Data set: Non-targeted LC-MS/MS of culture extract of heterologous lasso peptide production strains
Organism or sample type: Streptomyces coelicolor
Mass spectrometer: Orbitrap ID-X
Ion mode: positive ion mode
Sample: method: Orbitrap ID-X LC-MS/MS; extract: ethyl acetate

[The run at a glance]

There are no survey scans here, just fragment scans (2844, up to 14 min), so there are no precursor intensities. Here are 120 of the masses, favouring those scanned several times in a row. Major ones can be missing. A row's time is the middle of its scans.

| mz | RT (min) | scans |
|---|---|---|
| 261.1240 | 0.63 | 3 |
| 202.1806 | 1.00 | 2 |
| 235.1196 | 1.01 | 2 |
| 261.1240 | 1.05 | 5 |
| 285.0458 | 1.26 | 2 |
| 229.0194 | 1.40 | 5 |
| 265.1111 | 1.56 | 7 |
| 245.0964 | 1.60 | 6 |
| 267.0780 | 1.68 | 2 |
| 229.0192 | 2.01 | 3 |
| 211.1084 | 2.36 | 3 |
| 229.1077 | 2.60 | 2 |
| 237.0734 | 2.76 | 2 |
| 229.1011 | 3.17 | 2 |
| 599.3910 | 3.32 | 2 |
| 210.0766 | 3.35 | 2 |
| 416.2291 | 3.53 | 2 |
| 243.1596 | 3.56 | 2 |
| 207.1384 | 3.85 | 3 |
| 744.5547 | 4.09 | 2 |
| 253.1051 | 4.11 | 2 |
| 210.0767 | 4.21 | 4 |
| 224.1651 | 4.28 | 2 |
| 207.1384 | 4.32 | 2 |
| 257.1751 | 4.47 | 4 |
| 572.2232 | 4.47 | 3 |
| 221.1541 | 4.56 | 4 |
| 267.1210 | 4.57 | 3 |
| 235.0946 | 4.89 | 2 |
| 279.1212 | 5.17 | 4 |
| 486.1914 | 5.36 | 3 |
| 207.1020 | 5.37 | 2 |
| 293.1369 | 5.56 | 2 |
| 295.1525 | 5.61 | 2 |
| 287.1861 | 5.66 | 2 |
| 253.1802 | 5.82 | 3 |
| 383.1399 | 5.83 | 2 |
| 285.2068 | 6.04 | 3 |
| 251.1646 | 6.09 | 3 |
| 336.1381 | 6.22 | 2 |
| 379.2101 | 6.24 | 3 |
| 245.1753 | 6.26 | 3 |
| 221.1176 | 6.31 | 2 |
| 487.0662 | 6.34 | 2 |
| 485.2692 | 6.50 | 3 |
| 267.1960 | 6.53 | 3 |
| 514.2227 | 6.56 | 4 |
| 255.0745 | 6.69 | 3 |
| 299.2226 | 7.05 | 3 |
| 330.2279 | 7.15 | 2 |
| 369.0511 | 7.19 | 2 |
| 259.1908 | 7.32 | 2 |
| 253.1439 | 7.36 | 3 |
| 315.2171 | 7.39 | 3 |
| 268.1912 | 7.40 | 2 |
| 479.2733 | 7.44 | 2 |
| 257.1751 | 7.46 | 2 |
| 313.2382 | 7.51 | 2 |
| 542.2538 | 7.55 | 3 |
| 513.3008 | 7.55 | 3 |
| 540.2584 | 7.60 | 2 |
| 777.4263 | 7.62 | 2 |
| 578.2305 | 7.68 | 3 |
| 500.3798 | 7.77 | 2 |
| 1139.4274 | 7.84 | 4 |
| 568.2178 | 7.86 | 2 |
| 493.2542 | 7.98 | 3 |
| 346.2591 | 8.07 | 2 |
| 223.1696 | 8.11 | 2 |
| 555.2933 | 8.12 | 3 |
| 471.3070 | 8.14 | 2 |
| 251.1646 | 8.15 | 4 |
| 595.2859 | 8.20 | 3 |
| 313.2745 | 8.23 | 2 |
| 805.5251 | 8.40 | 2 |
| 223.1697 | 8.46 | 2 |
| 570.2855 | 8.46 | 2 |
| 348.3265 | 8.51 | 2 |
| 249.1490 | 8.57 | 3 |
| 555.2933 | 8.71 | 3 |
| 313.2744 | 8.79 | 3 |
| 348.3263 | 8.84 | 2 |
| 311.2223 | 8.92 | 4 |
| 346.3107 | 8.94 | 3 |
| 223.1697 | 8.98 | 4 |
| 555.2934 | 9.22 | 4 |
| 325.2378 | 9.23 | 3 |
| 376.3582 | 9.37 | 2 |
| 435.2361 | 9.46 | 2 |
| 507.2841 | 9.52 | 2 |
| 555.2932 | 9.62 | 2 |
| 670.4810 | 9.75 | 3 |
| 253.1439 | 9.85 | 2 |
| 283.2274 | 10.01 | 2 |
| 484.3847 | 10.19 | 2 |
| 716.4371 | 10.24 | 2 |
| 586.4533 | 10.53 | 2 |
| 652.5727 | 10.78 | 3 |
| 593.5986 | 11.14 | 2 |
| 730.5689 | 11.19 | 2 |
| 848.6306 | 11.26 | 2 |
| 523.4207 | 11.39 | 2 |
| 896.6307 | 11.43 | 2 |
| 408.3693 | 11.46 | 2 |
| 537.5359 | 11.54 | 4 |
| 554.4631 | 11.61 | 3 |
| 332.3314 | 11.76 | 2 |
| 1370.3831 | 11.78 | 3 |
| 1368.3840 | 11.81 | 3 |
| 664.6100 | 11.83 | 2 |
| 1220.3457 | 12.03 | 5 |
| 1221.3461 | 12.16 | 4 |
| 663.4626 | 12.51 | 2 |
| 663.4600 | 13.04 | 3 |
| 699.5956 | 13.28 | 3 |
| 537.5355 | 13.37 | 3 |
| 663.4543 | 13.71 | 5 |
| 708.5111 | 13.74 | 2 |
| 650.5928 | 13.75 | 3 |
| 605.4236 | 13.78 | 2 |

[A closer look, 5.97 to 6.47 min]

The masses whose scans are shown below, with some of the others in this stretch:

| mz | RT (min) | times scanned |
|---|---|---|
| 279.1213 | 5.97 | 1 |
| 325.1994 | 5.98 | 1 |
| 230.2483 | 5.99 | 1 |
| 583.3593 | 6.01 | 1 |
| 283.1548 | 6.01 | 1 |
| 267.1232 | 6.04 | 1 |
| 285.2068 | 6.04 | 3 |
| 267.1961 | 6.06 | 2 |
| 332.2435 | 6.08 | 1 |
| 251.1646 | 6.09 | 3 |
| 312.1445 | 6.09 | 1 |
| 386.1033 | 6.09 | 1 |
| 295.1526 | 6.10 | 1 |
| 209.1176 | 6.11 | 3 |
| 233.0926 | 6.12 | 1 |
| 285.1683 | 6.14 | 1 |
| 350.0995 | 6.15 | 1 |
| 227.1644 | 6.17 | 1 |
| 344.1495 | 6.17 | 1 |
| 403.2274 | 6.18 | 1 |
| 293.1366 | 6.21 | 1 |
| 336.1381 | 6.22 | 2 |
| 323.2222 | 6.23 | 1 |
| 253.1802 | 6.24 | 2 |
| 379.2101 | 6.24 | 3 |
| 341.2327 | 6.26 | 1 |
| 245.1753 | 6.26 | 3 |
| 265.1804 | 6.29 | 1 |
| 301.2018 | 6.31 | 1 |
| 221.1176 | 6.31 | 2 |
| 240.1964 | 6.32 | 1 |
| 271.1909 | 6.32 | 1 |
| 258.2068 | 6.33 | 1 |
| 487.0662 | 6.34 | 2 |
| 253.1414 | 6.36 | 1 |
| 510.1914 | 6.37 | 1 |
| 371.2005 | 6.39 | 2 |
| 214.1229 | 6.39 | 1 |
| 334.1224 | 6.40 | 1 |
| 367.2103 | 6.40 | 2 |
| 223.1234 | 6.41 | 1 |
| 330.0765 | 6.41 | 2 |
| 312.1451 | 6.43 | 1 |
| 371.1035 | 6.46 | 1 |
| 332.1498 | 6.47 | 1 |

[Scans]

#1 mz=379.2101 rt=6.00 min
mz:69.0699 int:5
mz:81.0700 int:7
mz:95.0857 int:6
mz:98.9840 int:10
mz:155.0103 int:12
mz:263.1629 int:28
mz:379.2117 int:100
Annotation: Fragments with one fitting formula: 95.0857 C7H11+, 81.0700 C6H9+, 69.0699 C5H9+. No confident formula. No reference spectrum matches.

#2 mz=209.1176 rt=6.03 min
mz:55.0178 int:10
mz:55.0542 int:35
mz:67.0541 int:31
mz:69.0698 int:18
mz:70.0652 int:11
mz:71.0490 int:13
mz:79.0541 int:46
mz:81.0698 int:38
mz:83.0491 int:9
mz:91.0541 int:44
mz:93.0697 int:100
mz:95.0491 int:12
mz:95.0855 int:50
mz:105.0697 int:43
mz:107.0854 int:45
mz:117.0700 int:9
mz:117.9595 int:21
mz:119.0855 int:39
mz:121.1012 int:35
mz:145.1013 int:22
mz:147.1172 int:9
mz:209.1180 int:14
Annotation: Losses from the precursor: CH2O2 + H2O to 145.1013. Fragments with one fitting formula: 147.1172 C11H15+, 145.1013 C11H13+, 121.1012 C9H13+, 119.0855 C9H11+, 117.0700 C9H9+, 107.0854 C8H11+, 105.0697 C8H9+, 95.0855 C7H11+, 95.0491 C6H7O+, 93.0697 C7H9+, 91.0541 C7H7+, 83.0491 C5H7O+, 81.0698 C6H9+, 79.0541 C6H7+, 71.0490 C4H7O+, 70.0652 C4H8N+, 69.0698 C5H9+, 67.0541 C5H7+, 55.0542 C4H7+, 55.0178 C3H3O+. No confident formula. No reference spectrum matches.

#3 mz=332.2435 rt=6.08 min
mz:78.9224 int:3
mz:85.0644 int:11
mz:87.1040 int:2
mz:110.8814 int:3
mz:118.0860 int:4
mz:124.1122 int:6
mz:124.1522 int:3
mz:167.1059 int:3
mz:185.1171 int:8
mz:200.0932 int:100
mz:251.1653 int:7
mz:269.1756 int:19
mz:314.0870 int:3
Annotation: Fragments with one fitting formula: 124.1122 C8H14N+, 85.0644 C5H9O+. No confident formula. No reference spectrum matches.

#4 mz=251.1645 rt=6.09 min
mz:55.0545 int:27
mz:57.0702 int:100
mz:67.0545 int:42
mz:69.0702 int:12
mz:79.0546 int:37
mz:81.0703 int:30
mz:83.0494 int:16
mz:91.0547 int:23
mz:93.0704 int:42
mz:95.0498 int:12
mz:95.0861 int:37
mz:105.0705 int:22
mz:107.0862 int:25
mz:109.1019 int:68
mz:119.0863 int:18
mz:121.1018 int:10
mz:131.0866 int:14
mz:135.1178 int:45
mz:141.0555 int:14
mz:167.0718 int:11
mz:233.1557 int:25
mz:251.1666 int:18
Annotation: Composition C15H23O3+; not identified further.
Assigned peaks: 251.1666: C15H23O3+ precursor; 141.0555: C7H9O3+; 121.1018: C9H13+; 119.0863: C9H11+; 109.1019: C8H13+; 107.0862: C8H11+; 105.0705: C8H9+; 95.0861: C7H11+; 95.0498: C6H7O+; 93.0704: C7H9+; 91.0547: C7H7+; 83.0494: C5H7O+; 81.0703: C6H9+; 79.0546: C6H7+; 69.0702: C5H9+; 67.0545: C5H7+; 57.0702: C4H9+; 55.0545: C4H7+

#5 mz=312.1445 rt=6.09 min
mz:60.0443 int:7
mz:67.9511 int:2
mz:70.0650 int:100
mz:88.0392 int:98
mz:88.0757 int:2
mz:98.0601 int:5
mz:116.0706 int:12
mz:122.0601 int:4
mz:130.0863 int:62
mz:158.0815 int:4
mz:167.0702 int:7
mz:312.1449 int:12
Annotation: Composition C15H22NO6+; not identified further. Class: Carboxylic acids and derivatives.
Assigned peaks: 312.1449: C15H22NO6+ precursor; 167.0702: C9H11O3+; 130.0863: C6H12NO2+; 116.0706: C5H10NO2+; 98.0601: C5H8NO+; 88.0392: C3H6NO2+; 70.0650: C4H8N+; 60.0443: C2H6NO+

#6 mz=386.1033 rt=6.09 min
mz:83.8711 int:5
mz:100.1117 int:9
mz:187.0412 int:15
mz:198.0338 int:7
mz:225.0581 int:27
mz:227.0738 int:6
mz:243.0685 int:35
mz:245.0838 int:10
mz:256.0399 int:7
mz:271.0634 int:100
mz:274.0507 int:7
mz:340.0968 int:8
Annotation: Fragments with one fitting formula: 100.1117 C6H14N+. Ranked ion formulas (unconfirmed): C20H17FNO6+ 0.30; C15H20N3O7S+ 0.10. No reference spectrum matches.

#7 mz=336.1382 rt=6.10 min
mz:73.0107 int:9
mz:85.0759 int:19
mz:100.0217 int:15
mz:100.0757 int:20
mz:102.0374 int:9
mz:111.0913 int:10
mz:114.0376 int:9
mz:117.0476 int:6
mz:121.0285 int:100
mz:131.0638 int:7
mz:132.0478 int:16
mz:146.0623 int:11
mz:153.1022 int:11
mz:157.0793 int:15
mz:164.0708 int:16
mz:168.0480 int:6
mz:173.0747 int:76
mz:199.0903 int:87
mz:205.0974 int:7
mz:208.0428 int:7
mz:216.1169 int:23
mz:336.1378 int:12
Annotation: Tentatively Spoxazomicin A, CC(=O)NCC1CSC(C2COC(c3ccccc3O)=N2)N1C or a related isomer (C16H21N3O3S, [M+H]+).
Candidates for C16H21N3O3S [M+H]+, with the chance of each: Spoxazomicin A, CC(=O)NCC1CSC(C2COC(c3ccccc3O)=N2)N1C 42%; something else 58%
Assigned peaks: 336.1378: C16H22N3O3S+ precursor; 216.1169: C9H18N3OS+; 208.0428: C10H10NO2S+; 205.0974: C11H13N2O2+; 199.0903: C9H15N2OS+; 173.0747: C7H13N2OS+; 168.0480: C8H10NOS+; 164.0708: C9H10NO2+; 157.0793: C7H13N2S+; 153.1022: C8H13N2O+; 132.0478: C5H10NOS+; 131.0638: C5H11N2S+; 121.0285: C7H5O2+; 117.0476: C4H9N2S+; 114.0376: C5H8NS+; 111.0913: C6H11N2+; 102.0374: C4H8NS+; 100.0757: C5H10NO+; 100.0217: C4H6NS+; 85.0759: C4H9N2+; 73.0107: C3H5S+

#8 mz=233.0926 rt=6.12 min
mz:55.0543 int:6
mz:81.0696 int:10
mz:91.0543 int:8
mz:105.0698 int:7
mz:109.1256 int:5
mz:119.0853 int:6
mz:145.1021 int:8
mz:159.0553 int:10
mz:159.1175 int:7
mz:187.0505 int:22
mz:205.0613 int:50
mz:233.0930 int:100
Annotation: [M+H]+ of C12H12N2O3; best candidate, uncertain: nalidixic acid, CCn1cc(C(=O)O)c(=O)c2ccc(C)nc21. Class: Diazanaphthalenes.
Candidates for C12H12N2O3 [M+H]+, with the chance of each: nalidixic acid, CCn1cc(C(=O)O)c(=O)c2ccc(C)nc21 61%; something else 39%
Assigned peaks: 233.0930: C12H13N2O3+ precursor; 205.0613: C10H9N2O3+; 187.0505: C10H7N2O2+; 159.0553: C9H7N2O+; 119.0853: C9H11+; 105.0698: C8H9+; 91.0543: C7H7+; 81.0696: C6H9+; 55.0543: C4H7+

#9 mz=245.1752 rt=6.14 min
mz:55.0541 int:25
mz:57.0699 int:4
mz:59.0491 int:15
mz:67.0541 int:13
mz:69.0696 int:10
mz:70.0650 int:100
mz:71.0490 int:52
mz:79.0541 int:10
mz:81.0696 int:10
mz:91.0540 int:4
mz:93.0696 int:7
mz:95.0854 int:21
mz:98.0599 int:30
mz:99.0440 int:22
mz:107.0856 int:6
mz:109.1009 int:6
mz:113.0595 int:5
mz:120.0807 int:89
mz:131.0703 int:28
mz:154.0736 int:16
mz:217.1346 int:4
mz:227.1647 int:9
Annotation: Fragments with one fitting formula: 131.0703 C6H11O3+, 120.0807 C8H10N+, 109.1009 C8H13+, 99.0440 C5H7O2+, 95.0854 C7H11+, 81.0696 C6H9+, 71.0490 C4H7O+, 70.0650 C4H8N+, 69.0696 C5H9+, 67.0541 C5H7+, 59.0491 C3H7O+, 55.0541 C4H7+. No confident formula. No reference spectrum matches.

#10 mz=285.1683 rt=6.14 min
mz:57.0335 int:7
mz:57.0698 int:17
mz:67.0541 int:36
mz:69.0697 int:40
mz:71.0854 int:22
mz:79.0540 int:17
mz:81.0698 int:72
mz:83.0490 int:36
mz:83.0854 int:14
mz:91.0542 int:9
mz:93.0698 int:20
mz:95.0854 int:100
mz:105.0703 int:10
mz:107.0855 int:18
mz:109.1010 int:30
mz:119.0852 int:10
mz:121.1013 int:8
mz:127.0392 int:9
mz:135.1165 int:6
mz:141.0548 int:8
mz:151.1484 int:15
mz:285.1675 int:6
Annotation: Fragments with one fitting formula: 151.1484 C11H19+, 141.0548 C7H9O3+, 135.1165 C10H15+, 127.0392 C6H7O3+, 121.1013 C9H13+, 119.0852 C9H11+, 109.1010 C8H13+, 107.0855 C8H11+, 105.0703 C8H9+, 95.0854 C7H11+, 93.0698 C7H9+, 91.0542 C7H7+, 83.0854 C6H11+, 83.0490 C5H7O+, 81.0698 C6H9+, 79.0540 C6H7+, 71.0854 C5H11+, 69.0697 C5H9+, 67.0541 C5H7+, 57.0698 C4H9+, 57.0335 C3H5O+. Ranked ion formulas (unconfirmed): C13H26NaO5+ 0.09. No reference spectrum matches.

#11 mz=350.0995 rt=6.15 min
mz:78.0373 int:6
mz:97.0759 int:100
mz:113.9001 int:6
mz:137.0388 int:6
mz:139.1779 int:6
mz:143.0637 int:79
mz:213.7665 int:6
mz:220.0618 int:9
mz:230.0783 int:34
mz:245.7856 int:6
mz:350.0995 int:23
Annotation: Ranked ion formulas (unconfirmed): C16H20N3O2S2+ 0.71. If right, neutral C16H19N3O2S2, [M+H]+. If C16H20N3O2S2+: assigned ions: 230.0783 C9H16N3S2+, 143.0637 C6H11N2S+, 97.0759 C5H9N2+, 78.0373 C2H8NS+. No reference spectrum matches.

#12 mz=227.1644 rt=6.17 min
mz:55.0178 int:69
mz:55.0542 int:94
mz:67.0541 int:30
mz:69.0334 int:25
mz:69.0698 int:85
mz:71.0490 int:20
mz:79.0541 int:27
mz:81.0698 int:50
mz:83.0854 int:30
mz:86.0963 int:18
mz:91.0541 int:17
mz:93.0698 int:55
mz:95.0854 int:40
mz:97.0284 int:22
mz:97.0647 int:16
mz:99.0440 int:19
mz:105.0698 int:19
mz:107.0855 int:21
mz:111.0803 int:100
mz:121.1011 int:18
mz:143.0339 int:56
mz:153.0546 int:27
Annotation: Level 4: C13H23O3+.
Assigned peaks: 121.1011: C9H13+; 111.0803: C7H11O+; 107.0855: C8H11+; 105.0698: C8H9+; 99.0440: C5H7O2+; 97.0647: C6H9O+; 97.0284: C5H5O2+; 95.0854: C7H11+; 93.0698: C7H9+; 91.0541: C7H7+; 83.0854: C6H11+; 81.0698: C6H9+; 79.0541: C6H7+; 71.0490: C4H7O+; 69.0698: C5H9+; 69.0334: C4H5O+; 67.0541: C5H7+; 55.0542: C4H7+; 55.0178: C3H3O+

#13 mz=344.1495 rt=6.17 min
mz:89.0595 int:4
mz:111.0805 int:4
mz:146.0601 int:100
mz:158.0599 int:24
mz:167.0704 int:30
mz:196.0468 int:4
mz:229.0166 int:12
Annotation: Best ion formula, uncertain: C19H22NO5+.
Assigned peaks: 167.0704: C9H11O3+; 158.0599: C10H8NO+; 146.0601: C9H8NO+; 111.0805: C7H11O+

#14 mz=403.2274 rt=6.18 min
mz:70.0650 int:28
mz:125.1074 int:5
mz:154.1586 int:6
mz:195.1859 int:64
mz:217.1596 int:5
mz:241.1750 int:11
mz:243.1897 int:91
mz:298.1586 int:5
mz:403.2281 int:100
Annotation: Fragments with one fitting formula: 154.1586 C10H20N+, 125.1074 C7H13N2+, 70.0650 C4H8N+. No confident formula. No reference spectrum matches.

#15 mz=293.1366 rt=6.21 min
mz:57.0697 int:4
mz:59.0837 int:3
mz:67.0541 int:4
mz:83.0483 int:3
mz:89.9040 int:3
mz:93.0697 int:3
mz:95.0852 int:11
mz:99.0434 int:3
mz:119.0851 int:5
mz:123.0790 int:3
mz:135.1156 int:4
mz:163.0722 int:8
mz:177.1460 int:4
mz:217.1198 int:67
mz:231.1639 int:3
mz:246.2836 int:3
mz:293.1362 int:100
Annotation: Ion C14H22NaO5+, likely [M+Na]+ of C14H22O5; structure open.
Assigned peaks: 293.1362: C14H22NaO5+ precursor; 217.1198: C12H18NaO2+; 163.0722: C8H12NaO2+; 119.0851: C9H11+; 99.0434: C5H7O2+; 95.0852: C7H11+; 93.0697: C7H9+; 83.0483: C5H7O+; 67.0541: C5H7+; 57.0697: C4H9+

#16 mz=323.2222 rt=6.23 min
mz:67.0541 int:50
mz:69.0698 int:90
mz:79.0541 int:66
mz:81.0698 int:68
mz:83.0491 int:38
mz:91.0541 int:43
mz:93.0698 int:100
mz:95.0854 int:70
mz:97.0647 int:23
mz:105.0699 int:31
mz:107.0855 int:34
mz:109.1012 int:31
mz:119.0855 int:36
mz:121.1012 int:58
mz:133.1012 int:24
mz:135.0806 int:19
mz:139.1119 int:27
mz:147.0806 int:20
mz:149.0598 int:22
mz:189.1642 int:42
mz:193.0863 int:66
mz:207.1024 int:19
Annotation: The ion is best explained as C19H31O4+.
Assigned peaks: 207.1024: C12H15O3+; 193.0863: C11H13O3+; 189.1642: C14H21+; 149.0598: C9H9O2+; 147.0806: C10H11O+; 139.1119: C9H15O+; 135.0806: C9H11O+; 133.1012: C10H13+; 121.1012: C9H13+; 119.0855: C9H11+; 109.1012: C8H13+; 107.0855: C8H11+; 105.0699: C8H9+; 97.0647: C6H9O+; 95.0854: C7H11+; 93.0698: C7H9+; 91.0541: C7H7+; 83.0491: C5H7O+; 81.0698: C6H9+; 79.0541: C6H7+; 69.0698: C5H9+; 67.0541: C5H7+

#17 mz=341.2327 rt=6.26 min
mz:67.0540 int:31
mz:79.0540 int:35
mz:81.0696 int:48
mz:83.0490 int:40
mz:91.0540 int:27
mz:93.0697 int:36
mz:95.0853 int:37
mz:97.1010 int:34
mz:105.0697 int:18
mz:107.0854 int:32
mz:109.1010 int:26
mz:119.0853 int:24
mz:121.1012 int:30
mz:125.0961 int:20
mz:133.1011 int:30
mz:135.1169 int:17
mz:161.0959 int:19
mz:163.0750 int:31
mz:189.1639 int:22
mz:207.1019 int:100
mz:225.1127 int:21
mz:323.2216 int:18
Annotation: Best ion formula, uncertain: C19H33O5+.
Assigned peaks: 323.2216: C19H31O4+; 225.1127: C12H17O4+; 189.1639: C14H21+; 163.0750: C10H11O2+; 161.0959: C11H13O+; 135.1169: C10H15+; 133.1011: C10H13+; 125.0961: C8H13O+; 121.1012: C9H13+; 119.0853: C9H11+; 109.1010: C8H13+; 107.0854: C8H11+; 105.0697: C8H9+; 97.1010: C7H13+; 95.0853: C7H11+; 93.0697: C7H9+; 91.0540: C7H7+; 83.0490: C5H7O+; 81.0696: C6H9+; 79.0540: C6H7+; 67.0540: C5H7+

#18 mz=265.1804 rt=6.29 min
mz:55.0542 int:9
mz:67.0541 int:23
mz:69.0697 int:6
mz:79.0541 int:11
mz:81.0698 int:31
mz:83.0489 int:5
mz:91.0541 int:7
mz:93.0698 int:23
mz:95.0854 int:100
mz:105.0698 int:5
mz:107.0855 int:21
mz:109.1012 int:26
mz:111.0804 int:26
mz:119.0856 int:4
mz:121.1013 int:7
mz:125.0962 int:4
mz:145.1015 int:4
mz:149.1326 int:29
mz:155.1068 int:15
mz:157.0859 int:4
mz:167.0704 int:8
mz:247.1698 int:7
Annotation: Composition C16H25O3+; not identified further.
Assigned peaks: 247.1698: C16H23O2+; 167.0704: C9H11O3+; 155.1068: C9H15O2+; 149.1326: C11H17+; 121.1013: C9H13+; 119.0856: C9H11+; 111.0804: C7H11O+; 109.1012: C8H13+; 107.0855: C8H11+; 105.0698: C8H9+; 95.0854: C7H11+; 93.0698: C7H9+; 91.0541: C7H7+; 83.0489: C5H7O+; 81.0698: C6H9+; 79.0541: C6H7+; 69.0697: C5H9+; 67.0541: C5H7+; 55.0542: C4H7+

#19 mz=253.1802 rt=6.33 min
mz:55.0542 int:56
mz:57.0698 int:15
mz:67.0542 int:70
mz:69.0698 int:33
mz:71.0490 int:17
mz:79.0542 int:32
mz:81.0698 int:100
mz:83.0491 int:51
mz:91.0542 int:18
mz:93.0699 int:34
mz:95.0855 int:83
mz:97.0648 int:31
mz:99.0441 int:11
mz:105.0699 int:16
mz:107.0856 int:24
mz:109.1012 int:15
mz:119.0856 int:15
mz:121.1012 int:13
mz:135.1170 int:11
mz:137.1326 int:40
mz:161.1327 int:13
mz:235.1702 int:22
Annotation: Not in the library, but it fragments like b-Caryophyllene oxide (C=C1CCC2OC2(C)CCC2C1CC2(C)C) offset by +31.9898 = +O2. That gives C15H24O3 ([M+H]+). Probably two more oxygens; the site is not known. Treat the relationship as a lead only.
Assigned peaks: 161.1327: C12H17+; 137.1326: C10H17+; 135.1170: C10H15+; 121.1012: C9H13+; 119.0856: C9H11+; 109.1012: C8H13+; 107.0856: C8H11+; 105.0699: C8H9+; 99.0441: C5H7O2+; 97.0648: C6H9O+; 95.0855: C7H11+; 93.0699: C7H9+; 91.0542: C7H7+; 83.0491: C5H7O+; 81.0698: C6H9+; 79.0542: C6H7+; 71.0490: C4H7O+; 69.0698: C5H9+; 67.0542: C5H7+; 57.0698: C4H9+; 55.0542: C4H7+

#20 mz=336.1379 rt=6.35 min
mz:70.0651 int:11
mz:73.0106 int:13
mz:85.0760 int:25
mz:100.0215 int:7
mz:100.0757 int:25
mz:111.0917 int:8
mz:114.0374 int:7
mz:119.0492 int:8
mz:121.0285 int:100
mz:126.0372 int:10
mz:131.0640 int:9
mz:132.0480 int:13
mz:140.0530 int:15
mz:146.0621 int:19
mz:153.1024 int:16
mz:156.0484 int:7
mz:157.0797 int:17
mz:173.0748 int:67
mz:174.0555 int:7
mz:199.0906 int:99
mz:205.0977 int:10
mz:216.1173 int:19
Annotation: Tentatively Spoxazomicin A, CC(=O)NCC1CSC(C2COC(c3ccccc3O)=N2)N1C or a related isomer (C16H21N3O3S, [M+H]+).
Candidates for C16H21N3O3S [M+H]+, with the chance of each: Spoxazomicin A, CC(=O)NCC1CSC(C2COC(c3ccccc3O)=N2)N1C 42%; something else 58%
Assigned peaks: 205.0977: C11H13N2O2+; 199.0906: C9H15N2OS+; 174.0555: C10H8NO2+; 173.0748: C7H13N2OS+; 157.0797: C7H13N2S+; 156.0484: C7H10NOS+; 153.1024: C8H13N2O+; 140.0530: C7H10NS+; 132.0480: C5H10NOS+; 131.0640: C5H11N2S+; 126.0372: C6H8NS+; 121.0285: C7H5O2+; 119.0492: C8H7O+; 114.0374: C5H8NS+; 111.0917: C6H11N2+; 100.0757: C5H10NO+; 100.0215: C4H6NS+; 85.0760: C4H9N2+; 73.0106: C3H5S+; 70.0651: C4H8N+

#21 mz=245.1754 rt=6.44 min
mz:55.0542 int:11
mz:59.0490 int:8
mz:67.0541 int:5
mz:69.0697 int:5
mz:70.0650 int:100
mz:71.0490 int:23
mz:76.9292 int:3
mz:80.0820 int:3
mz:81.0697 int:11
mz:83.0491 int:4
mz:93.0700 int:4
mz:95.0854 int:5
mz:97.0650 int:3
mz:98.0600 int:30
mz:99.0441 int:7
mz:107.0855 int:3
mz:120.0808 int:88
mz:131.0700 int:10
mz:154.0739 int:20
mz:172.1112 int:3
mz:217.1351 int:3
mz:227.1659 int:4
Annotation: Fragments with one fitting formula: 131.0700 C6H11O3+, 120.0808 C8H10N+, 99.0441 C5H7O2+, 95.0854 C7H11+, 81.0697 C6H9+, 71.0490 C4H7O+, 70.0650 C4H8N+, 69.0697 C5H9+, 59.0490 C3H7O+, 55.0542 C4H7+. No confident formula. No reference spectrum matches.

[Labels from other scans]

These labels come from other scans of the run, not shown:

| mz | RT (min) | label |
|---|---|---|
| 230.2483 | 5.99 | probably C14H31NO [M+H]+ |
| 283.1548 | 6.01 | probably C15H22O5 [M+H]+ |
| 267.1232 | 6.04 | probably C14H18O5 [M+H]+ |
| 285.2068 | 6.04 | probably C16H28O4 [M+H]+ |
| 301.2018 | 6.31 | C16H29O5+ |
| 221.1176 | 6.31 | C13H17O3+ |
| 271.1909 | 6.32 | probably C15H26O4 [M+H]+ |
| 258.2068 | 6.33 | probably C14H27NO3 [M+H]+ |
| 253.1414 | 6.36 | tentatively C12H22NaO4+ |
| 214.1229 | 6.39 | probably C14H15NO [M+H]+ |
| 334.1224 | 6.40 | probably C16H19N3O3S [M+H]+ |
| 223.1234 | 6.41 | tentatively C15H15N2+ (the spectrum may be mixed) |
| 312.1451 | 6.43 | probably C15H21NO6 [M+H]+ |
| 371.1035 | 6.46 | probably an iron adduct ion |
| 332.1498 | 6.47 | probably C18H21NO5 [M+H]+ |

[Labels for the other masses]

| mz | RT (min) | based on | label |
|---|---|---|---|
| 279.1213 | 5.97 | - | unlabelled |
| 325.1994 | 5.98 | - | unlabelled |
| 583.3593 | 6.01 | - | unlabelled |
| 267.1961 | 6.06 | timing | probably [M+H-H2O]+ of the molecule that gives 285.2068 (C16H28O4) |
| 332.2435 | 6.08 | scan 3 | unlabelled |
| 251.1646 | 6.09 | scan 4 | C15H23O3+ |
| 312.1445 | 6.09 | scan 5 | C15H22NO6+ |
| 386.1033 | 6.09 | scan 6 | unlabelled |
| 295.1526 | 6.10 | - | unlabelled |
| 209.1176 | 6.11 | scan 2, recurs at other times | unlabelled (perhaps background, or a peak's tail) |
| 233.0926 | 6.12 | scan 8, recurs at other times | tentatively nalidixic acid, C12H12N2O3 [M+H]+ (perhaps background, or a peak's tail) |
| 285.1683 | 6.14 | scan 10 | unlabelled |
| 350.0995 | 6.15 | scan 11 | unlabelled |
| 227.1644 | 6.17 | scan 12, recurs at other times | C13H23O3+ (perhaps background, or a peak's tail) |
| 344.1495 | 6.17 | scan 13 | tentatively C19H22NO5+ |
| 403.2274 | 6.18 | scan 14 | unlabelled |
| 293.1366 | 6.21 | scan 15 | probably C14H22O5 [M+Na]+ |
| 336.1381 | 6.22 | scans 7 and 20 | tentatively Spoxazomicin A or an isomer, C16H21N3O3S [M+H]+ |
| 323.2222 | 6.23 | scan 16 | C19H31O4+ |
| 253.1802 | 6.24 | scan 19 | probably C15H24O3 [M+H]+ |
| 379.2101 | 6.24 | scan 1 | unlabelled |
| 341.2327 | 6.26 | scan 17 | tentatively C19H33O5+ |
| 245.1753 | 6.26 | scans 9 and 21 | unlabelled |
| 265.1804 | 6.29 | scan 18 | C16H25O3+ |
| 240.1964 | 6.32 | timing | probably [M+H-H2O]+ of the molecule that gives 258.2068 (C14H27NO3) |
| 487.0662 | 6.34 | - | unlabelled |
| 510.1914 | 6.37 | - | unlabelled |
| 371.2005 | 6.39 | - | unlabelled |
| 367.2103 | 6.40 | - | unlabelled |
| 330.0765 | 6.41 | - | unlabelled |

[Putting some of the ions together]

- At 6.04 min, 2 masses probably come from one molecule, C16H28O4: 285.2068 [M+H]+ and 267.1961 [M+H-H2O]+.
- At 6.33 min, 2 masses probably come from one molecule, C14H27NO3: 258.2068 [M+H]+ and 240.1964 [M+H-H2O]+.